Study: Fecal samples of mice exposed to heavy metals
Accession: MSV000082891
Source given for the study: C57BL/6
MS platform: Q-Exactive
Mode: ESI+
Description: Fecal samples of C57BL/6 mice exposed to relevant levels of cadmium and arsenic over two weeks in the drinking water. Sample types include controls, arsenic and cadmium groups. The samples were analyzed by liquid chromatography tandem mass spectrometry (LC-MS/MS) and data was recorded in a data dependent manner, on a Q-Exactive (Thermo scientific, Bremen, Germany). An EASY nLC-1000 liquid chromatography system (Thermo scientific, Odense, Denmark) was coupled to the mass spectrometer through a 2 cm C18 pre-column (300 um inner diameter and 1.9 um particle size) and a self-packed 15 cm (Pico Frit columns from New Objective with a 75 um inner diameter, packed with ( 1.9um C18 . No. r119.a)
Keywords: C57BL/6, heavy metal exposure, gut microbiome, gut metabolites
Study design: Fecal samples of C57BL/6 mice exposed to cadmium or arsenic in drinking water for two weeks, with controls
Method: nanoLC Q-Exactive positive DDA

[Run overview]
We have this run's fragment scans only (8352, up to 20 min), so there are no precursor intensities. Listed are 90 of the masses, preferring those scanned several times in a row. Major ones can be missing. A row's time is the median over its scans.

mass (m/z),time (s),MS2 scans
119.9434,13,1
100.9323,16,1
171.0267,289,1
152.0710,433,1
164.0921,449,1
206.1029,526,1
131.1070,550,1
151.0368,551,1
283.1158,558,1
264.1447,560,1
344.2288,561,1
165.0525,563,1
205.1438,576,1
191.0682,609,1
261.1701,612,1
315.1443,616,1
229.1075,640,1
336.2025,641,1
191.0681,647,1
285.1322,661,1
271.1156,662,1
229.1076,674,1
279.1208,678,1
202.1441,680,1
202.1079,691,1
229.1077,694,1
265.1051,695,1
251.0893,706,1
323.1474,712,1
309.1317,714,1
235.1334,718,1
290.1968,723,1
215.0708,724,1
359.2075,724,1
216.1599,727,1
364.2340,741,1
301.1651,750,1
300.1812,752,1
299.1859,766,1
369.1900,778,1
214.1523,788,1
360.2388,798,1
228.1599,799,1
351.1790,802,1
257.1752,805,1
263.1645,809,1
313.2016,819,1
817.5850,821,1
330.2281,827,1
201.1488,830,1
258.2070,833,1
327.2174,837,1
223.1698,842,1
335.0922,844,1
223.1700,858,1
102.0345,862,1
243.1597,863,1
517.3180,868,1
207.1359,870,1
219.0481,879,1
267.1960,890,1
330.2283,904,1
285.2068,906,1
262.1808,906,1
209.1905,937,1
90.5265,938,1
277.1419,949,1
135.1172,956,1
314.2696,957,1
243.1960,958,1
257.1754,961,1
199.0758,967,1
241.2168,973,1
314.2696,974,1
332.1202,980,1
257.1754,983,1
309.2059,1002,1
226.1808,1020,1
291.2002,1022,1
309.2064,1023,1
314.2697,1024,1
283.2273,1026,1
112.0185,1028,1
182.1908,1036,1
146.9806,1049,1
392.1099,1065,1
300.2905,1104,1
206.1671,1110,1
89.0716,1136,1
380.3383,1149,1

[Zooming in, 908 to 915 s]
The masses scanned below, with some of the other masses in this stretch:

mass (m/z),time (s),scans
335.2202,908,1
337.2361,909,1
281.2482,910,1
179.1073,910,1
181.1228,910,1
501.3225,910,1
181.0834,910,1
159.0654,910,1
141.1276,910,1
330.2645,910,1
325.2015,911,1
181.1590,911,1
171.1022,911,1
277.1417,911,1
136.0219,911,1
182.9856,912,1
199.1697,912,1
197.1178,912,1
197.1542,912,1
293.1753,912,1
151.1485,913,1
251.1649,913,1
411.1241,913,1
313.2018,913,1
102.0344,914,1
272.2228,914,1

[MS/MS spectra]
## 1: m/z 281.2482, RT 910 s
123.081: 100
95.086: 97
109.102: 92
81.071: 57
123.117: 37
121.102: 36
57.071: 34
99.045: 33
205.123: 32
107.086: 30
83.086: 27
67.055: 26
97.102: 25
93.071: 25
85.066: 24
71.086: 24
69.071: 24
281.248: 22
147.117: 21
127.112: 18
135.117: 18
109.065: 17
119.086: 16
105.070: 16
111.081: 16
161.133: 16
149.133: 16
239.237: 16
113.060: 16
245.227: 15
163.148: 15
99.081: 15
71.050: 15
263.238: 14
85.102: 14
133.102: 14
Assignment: Composition C18H33O2+; not identified further. Confidence 1.00.
Fragment ions:
- 281.248: C18H33O2+ precursor
- 263.238: C18H31O+
- 245.227: C18H29+
- 239.237: C16H31O+
- 163.148: C12H19+
- 149.133: C11H17+
- 147.117: C11H15+
- 135.117: C10H15+
- 133.102: C10H13+
- 127.112: C8H15O+
- 123.117: C9H15+
- 121.102: C9H13+
- 119.086: C9H11+
- 113.060: C6H9O2+
- 111.081: C7H11O+
- 109.102: C8H13+
- 109.065: C7H9O+
- 107.086: C8H11+
- 105.070: C8H9+
- 99.081: C6H11O+
- 99.045: C5H7O2+
- 97.102: C7H13+
- 95.086: C7H11+
- 93.071: C7H9+
- 85.102: C6H13+
- 85.066: C5H9O+
- 83.086: C6H11+
- 81.071: C6H9+
- 71.086: C5H11+
- 71.050: C4H7O+
- 69.071: C5H9+
- 67.055: C5H7+
- 57.071: C4H9+

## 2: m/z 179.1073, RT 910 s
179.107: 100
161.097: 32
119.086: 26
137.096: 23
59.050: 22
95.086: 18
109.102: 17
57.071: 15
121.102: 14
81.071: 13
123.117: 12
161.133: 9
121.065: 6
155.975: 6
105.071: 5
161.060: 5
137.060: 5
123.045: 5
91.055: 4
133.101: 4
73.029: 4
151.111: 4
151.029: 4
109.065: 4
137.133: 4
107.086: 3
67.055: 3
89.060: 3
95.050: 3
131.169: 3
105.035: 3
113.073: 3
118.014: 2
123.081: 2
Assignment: Composition C11H15O2+; not identified further. Confidence 1.00.
Fragment ions:
- 179.107: C11H15O2+ precursor
- 161.097: C11H13O+
- 137.096: C9H13O+
- 137.060: C8H9O2+
- 133.101: C10H13+
- 123.117: C9H15+
- 123.045: C7H7O2+
- 121.102: C9H13+
- 121.065: C8H9O+
- 119.086: C9H11+
- 109.102: C8H13+
- 109.065: C7H9O+
- 107.086: C8H11+
- 105.071: C8H9+
- 105.035: C7H5O+
- 95.086: C7H11+
- 95.050: C6H7O+
- 91.055: C7H7+
- 81.071: C6H9+
- 73.029: C3H5O2+
- 67.055: C5H7+
- 59.050: C3H7O+
- 57.071: C4H9+

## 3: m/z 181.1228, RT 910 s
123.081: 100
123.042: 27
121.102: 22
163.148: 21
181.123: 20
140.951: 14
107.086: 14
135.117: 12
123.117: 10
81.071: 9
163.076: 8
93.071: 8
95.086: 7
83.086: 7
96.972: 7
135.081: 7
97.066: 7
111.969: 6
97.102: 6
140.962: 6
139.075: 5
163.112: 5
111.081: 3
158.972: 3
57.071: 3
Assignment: Composition C11H17O2+; not identified further. Confidence 1.00.
Fragment ions:
- 181.123: C11H17O2+ precursor
- 163.112: C11H15O+
- 139.075: C8H11O2+
- 135.117: C10H15+
- 135.081: C9H11O+
- 123.117: C9H15+
- 121.102: C9H13+
- 107.086: C8H11+
- 97.102: C7H13+
- 97.066: C6H9O+
- 95.086: C7H11+
- 93.071: C7H9+
- 83.086: C6H11+
- 81.071: C6H9+

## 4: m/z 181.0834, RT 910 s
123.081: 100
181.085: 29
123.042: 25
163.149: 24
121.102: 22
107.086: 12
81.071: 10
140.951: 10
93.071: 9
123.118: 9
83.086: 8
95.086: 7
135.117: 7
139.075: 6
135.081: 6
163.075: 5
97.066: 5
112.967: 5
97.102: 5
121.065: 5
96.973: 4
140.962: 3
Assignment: Ion formula probably C8H14NaO3+. The call may need more than this one scan. Confidence 0.72.
Fragment ions:
- 181.085: C8H14NaO3+ precursor
- 139.075: C8H11O2+
- 123.042: C5H8NaO2+
- 121.065: C8H9O+
- 107.086: C8H11+
- 97.102: C7H13+
- 97.066: C6H9O+
- 95.086: C7H11+
- 93.071: C7H9+
- 83.086: C6H11+
- 81.071: C6H9+

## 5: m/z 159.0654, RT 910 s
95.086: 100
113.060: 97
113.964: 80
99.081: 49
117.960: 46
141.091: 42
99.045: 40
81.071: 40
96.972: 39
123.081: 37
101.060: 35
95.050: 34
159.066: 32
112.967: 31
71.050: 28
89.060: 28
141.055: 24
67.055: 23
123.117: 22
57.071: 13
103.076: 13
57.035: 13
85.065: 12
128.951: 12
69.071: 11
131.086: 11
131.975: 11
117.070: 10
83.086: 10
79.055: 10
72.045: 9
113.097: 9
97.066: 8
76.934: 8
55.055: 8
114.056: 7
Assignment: C7H11O4+; most likely C7H10O4 as [M+H]+. No structure assigned. Confidence 0.96.
Fragment ions:
- 159.066: C7H11O4+ precursor
- 141.055: C7H9O3+
- 113.060: C6H9O2+
- 103.076: C5H11O2+
- 101.060: C5H9O2+
- 99.045: C5H7O2+
- 97.066: C6H9O+
- 95.050: C6H7O+
- 89.060: C4H9O2+
- 85.065: C5H9O+
- 81.071: C6H9+
- 79.055: C6H7+
- 71.050: C4H7O+
- 69.071: C5H9+
- 67.055: C5H7+
- 57.071: C4H9+
- 57.035: C3H5O+
- 55.055: C4H7+

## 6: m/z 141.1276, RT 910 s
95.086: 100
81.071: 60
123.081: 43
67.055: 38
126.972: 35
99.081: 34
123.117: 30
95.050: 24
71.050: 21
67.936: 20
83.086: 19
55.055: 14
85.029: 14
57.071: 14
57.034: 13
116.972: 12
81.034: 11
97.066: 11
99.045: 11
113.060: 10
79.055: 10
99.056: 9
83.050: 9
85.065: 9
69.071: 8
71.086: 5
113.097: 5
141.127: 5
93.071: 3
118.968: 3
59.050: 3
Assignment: Composition C9H17O+; not identified further. Confidence 1.00.
Fragment ions:
- 141.127: C9H17O+ precursor
- 123.117: C9H15+
- 113.097: C7H13O+
- 99.081: C6H11O+
- 97.066: C6H9O+
- 95.086: C7H11+
- 85.065: C5H9O+
- 83.086: C6H11+
- 83.050: C5H7O+
- 81.071: C6H9+
- 79.055: C6H7+
- 71.086: C5H11+
- 71.050: C4H7O+
- 69.071: C5H9+
- 67.055: C5H7+
- 57.071: C4H9+
- 57.034: C3H5O+
- 55.055: C4H7+

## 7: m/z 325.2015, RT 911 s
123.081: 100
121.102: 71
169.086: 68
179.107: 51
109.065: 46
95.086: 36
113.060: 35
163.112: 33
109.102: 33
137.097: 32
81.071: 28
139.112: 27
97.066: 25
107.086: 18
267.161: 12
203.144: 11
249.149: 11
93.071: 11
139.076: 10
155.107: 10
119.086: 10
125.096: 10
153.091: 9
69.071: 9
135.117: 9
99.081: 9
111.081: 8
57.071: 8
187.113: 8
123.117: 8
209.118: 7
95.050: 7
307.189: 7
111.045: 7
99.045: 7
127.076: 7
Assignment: Composition C18H29O5+; not identified further. Confidence 0.99.
Fragment ions:
- 267.161: C15H23O4+
- 249.149: C15H21O3+
- 209.118: C12H17O3+
- 203.144: C14H19O+
- 179.107: C11H15O2+
- 169.086: C9H13O3+
- 163.112: C11H15O+
- 155.107: C9H15O2+
- 153.091: C9H13O2+
- 139.112: C9H15O+
- 139.076: C8H11O2+
- 137.097: C9H13O+
- 135.117: C10H15+
- 127.076: C7H11O2+
- 125.096: C8H13O+
- 123.117: C9H15+
- 121.102: C9H13+
- 119.086: C9H11+
- 113.060: C6H9O2+
- 111.081: C7H11O+
- 111.045: C6H7O2+
- 109.102: C8H13+
- 109.065: C7H9O+
- 107.086: C8H11+
- 99.081: C6H11O+
- 99.045: C5H7O2+
- 97.066: C6H9O+
- 95.086: C7H11+
- 95.050: C6H7O+
- 93.071: C7H9+
- 81.071: C6H9+
- 69.071: C5H9+
- 57.071: C4H9+

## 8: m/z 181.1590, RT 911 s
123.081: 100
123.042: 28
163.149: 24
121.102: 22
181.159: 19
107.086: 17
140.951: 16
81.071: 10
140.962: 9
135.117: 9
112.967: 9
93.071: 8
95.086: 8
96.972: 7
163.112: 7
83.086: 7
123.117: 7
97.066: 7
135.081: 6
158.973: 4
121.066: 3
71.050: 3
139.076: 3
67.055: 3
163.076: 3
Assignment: Composition C12H21O+; not identified further. Confidence 1.00.
Fragment ions:
- 181.159: C12H21O+ precursor
- 163.149: C12H19+
- 135.117: C10H15+
- 123.117: C9H15+
- 121.102: C9H13+
- 107.086: C8H11+
- 97.066: C6H9O+
- 95.086: C7H11+
- 93.071: C7H9+
- 83.086: C6H11+
- 81.071: C6H9+

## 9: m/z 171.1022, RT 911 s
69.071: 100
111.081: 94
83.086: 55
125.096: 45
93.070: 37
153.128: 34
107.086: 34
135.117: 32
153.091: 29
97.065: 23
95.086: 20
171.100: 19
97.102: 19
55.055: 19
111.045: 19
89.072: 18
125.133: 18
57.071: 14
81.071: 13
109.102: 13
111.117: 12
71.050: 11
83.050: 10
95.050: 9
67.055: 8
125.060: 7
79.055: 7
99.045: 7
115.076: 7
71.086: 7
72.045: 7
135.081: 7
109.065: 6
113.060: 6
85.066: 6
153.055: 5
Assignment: C9H15O3+; most likely C9H14O3 as [M+H]+. No structure assigned. Confidence 0.95.
Fragment ions:
- 153.091: C9H13O2+
- 135.081: C9H11O+
- 125.096: C8H13O+
- 125.060: C7H9O2+
- 115.076: C6H11O2+
- 113.060: C6H9O2+
- 111.081: C7H11O+
- 111.045: C6H7O2+
- 109.102: C8H13+
- 109.065: C7H9O+
- 107.086: C8H11+
- 99.045: C5H7O2+
- 97.102: C7H13+
- 97.065: C6H9O+
- 95.086: C7H11+
- 95.050: C6H7O+
- 93.070: C7H9+
- 85.066: C5H9O+
- 83.086: C6H11+
- 83.050: C5H7O+
- 81.071: C6H9+
- 79.055: C6H7+
- 71.086: C5H11+
- 71.050: C4H7O+
- 69.071: C5H9+
- 67.055: C5H7+
- 57.071: C4H9+
- 55.055: C4H7+
Ranked candidates for C9H14O3 [M+H]+:
- 4-hydroxybut-2-enyl 2-methylbut-2-enoate, CC=C(C)C(=O)OCC=CCO (0.18)
- [(Z)-hex-2-enyl] 2-oxopropanoate, CCCC=CCOC(=O)C(C)=O (0.04)
- not listed (0.78)

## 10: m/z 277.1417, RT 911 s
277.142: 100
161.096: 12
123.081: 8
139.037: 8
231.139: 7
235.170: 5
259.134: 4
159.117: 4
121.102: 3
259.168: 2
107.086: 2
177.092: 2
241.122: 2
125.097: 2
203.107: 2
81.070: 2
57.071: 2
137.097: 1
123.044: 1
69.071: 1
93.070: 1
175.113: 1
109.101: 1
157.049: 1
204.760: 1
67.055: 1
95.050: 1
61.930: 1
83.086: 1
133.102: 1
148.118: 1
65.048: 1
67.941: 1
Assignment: Ion formula probably C14H22NaO4+. Confidence 0.75.
Fragment ions:
- 277.142: C14H22NaO4+ precursor
- 203.107: C13H15O2+
- 177.092: C11H13O2+
- 175.113: C12H15O+
- 161.096: C11H13O+
- 159.117: C12H15+
- 157.049: C5H10NaO4+
- 139.037: C5H8NaO3+
- 137.097: C9H13O+
- 133.102: C10H13+
- 125.097: C8H13O+
- 121.102: C9H13+
- 109.101: C8H13+
- 107.086: C8H11+
- 95.050: C6H7O+
- 93.070: C7H9+
- 83.086: C6H11+
- 81.070: C6H9+
- 69.071: C5H9+
- 67.055: C5H7+
- 57.071: C4H9+

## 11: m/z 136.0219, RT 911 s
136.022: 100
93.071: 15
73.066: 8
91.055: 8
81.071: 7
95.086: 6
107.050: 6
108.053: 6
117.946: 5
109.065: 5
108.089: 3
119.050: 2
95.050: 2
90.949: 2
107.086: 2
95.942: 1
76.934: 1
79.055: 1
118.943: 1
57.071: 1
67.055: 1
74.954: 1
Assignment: Unassigned.

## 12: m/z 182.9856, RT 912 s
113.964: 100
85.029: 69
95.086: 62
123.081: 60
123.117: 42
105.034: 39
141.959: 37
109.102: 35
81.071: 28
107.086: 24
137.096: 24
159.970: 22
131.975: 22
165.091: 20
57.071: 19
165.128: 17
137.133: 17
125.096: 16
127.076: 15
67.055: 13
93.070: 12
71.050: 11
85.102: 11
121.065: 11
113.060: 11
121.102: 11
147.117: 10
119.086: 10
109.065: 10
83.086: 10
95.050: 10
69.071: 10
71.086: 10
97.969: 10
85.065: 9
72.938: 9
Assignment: Unassigned.

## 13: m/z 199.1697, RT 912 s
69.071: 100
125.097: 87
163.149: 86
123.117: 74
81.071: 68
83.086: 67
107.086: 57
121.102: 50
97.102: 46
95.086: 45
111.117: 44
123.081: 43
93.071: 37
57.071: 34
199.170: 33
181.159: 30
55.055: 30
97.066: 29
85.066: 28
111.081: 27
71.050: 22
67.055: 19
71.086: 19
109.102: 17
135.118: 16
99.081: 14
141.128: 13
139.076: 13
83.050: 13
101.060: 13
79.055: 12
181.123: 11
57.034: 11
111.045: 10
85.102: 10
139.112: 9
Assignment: C12H23O2+; most likely C12H22O2 as [M+H]+. No structure assigned. Confidence 0.98.
Fragment ions:
- 199.170: C12H23O2+ precursor
- 181.159: C12H21O+
- 163.149: C12H19+
- 141.128: C9H17O+
- 139.112: C9H15O+
- 135.118: C10H15+
- 125.097: C8H13O+
- 123.117: C9H15+
- 121.102: C9H13+
- 111.117: C8H15+
- 111.081: C7H11O+
- 109.102: C8H13+
- 107.086: C8H11+
- 101.060: C5H9O2+
- 99.081: C6H11O+
- 97.102: C7H13+
- 97.066: C6H9O+
- 95.086: C7H11+
- 93.071: C7H9+
- 85.102: C6H13+
- 85.066: C5H9O+
- 83.086: C6H11+
- 83.050: C5H7O+
- 81.071: C6H9+
- 79.055: C6H7+
- 71.086: C5H11+
- 71.050: C4H7O+
- 69.071: C5H9+
- 67.055: C5H7+
- 57.071: C4H9+
- 57.034: C3H5O+
- 55.055: C4H7+

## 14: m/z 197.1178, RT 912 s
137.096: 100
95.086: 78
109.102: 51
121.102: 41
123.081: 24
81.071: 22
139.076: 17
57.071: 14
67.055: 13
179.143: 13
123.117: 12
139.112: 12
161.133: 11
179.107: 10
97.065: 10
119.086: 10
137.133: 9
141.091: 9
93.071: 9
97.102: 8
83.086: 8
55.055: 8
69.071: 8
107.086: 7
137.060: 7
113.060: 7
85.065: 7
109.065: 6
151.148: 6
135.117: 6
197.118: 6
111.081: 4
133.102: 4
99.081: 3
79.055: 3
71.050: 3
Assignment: Composition C11H17O3+; not identified further. Confidence 1.00.
Fragment ions:
- 197.118: C11H17O3+ precursor
- 179.107: C11H15O2+
- 141.091: C8H13O2+
- 139.112: C9H15O+
- 139.076: C8H11O2+
- 137.096: C9H13O+
- 137.060: C8H9O2+
- 135.117: C10H15+
- 123.117: C9H15+
- 121.102: C9H13+
- 119.086: C9H11+
- 113.060: C6H9O2+
- 109.102: C8H13+
- 109.065: C7H9O+
- 107.086: C8H11+
- 97.102: C7H13+
- 97.065: C6H9O+
- 95.086: C7H11+
- 93.071: C7H9+
- 85.065: C5H9O+
- 83.086: C6H11+
- 81.071: C6H9+
- 69.071: C5H9+
- 67.055: C5H7+
- 57.071: C4H9+
- 55.055: C4H7+

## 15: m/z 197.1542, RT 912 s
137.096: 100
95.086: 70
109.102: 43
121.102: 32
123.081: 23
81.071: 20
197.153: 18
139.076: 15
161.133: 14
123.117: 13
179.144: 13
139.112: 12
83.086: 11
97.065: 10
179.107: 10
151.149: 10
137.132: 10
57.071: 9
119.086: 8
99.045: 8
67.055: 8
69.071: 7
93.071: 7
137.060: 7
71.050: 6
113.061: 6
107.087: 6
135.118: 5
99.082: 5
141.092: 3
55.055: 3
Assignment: C12H21O2+; most likely C12H20O2 as [M+H]+. No structure assigned. Confidence 0.74.
Fragment ions:
- 197.153: C12H21O2+ precursor
- 179.144: C12H19O+
- 161.133: C12H17+
- 151.149: C11H19+
- 139.112: C9H15O+
- 139.076: C8H11O2+
- 137.132: C10H17+
- 137.096: C9H13O+
- 135.118: C10H15+
- 123.117: C9H15+
- 121.102: C9H13+
- 119.086: C9H11+
- 113.061: C6H9O2+
- 109.102: C8H13+
- 107.087: C8H11+
- 99.082: C6H11O+
- 99.045: C5H7O2+
- 97.065: C6H9O+
- 95.086: C7H11+
- 93.071: C7H9+
- 83.086: C6H11+
- 81.071: C6H9+
- 71.050: C4H7O+
- 69.071: C5H9+
- 67.055: C5H7+
- 57.071: C4H9+

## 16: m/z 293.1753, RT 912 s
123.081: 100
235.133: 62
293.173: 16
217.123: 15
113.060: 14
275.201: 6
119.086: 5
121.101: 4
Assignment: Ion formula probably C17H25O4+. Confidence 0.81.
Fragment ions:
- 293.173: C17H25O4+ precursor
- 235.133: C14H19O3+
- 217.123: C14H17O2+
- 121.101: C9H13+
- 119.086: C9H11+
- 113.060: C6H9O2+

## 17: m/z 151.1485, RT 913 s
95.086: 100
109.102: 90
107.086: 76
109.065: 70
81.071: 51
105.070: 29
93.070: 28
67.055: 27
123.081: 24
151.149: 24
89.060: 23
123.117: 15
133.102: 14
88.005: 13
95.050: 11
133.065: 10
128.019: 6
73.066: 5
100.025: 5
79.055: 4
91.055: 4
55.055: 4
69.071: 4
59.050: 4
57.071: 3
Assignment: Composition C11H19+; not identified further. Confidence 1.00.
Fragment ions:
- 151.149: C11H19+ precursor
- 123.117: C9H15+
- 109.102: C8H13+
- 107.086: C8H11+
- 95.086: C7H11+
- 93.070: C7H9+
- 81.071: C6H9+
- 79.055: C6H7+
- 67.055: C5H7+
- 55.055: C4H7+

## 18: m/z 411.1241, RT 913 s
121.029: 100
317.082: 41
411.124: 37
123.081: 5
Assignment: C26H19O5+; most likely C26H18O5 as [M+H]+. No structure assigned. Confidence 0.92. Class: Benzene and substituted derivatives.
Fragment ions:
- 411.124: C26H19O5+ precursor
- 317.082: C20H13O4+
- 121.029: C7H5O2+
Ranked candidates for C26H18O5 [M+H]+:
- O=C(c1ccc(O)cc1)c1ccc(Oc2ccc(C(=O)c3ccc(O)cc3)cc2)cc1 (0.12)
- O=C(c1ccc(Oc2ccc(C(=O)c3cccc(O)c3)cc2)cc1)c1cccc(O)c1 (0.08)
- O=C(c1ccc(Oc2ccc(C(=O)c3ccccc3O)cc2)cc1)c1ccccc1O (0.03)
- not listed (0.77)

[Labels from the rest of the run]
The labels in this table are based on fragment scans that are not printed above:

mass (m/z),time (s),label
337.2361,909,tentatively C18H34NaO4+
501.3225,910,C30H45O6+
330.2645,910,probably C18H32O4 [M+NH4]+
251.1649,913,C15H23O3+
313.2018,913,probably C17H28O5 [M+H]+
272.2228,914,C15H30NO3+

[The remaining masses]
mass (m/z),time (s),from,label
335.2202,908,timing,probably [M+Na]+ of the molecule that gives 330.2645 (C18H32O4)
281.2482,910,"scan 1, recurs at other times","C18H33O2+ (perhaps background, or a peak's tail)"
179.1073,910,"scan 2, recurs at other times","C11H15O2+ (perhaps background, or a peak's tail)"
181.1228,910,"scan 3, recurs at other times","C11H17O2+ (perhaps background, or a peak's tail)"
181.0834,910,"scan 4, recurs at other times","tentatively C8H14NaO3+ (perhaps background, or a peak's tail)"
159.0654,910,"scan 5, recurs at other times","probably C7H10O4 [M+H]+ (perhaps background, or a peak's tail)"
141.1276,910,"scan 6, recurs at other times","C9H17O+ (perhaps background, or a peak's tail)"
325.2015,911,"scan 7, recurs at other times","C18H29O5+ (perhaps background, or a peak's tail)"
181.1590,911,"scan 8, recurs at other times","C12H21O+ (perhaps background, or a peak's tail)"
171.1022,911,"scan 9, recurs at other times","probably C9H14O3 [M+H]+ (perhaps background, or a peak's tail)"
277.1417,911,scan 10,tentatively C14H22NaO4+
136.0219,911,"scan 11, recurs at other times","unknown (perhaps background, or a peak's tail)"
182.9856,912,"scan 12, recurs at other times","unknown (perhaps background, or a peak's tail)"
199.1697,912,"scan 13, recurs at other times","probably C12H22O2 [M+H]+ (perhaps background, or a peak's tail)"
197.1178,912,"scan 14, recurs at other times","C11H17O3+ (perhaps background, or a peak's tail)"
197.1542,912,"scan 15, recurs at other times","probably C12H20O2 [M+H]+ (perhaps background, or a peak's tail)"
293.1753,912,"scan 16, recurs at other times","tentatively C17H25O4+ (perhaps background, or a peak's tail)"
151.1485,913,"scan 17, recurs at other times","C11H19+ (perhaps background, or a peak's tail)"
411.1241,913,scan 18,probably C26H18O5 [M+H]+
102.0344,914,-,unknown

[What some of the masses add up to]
- At 910 s, 2 masses probably come from one molecule, C18H32O4: 330.2645 [M+NH4]+ and 335.2202 [M+Na]+.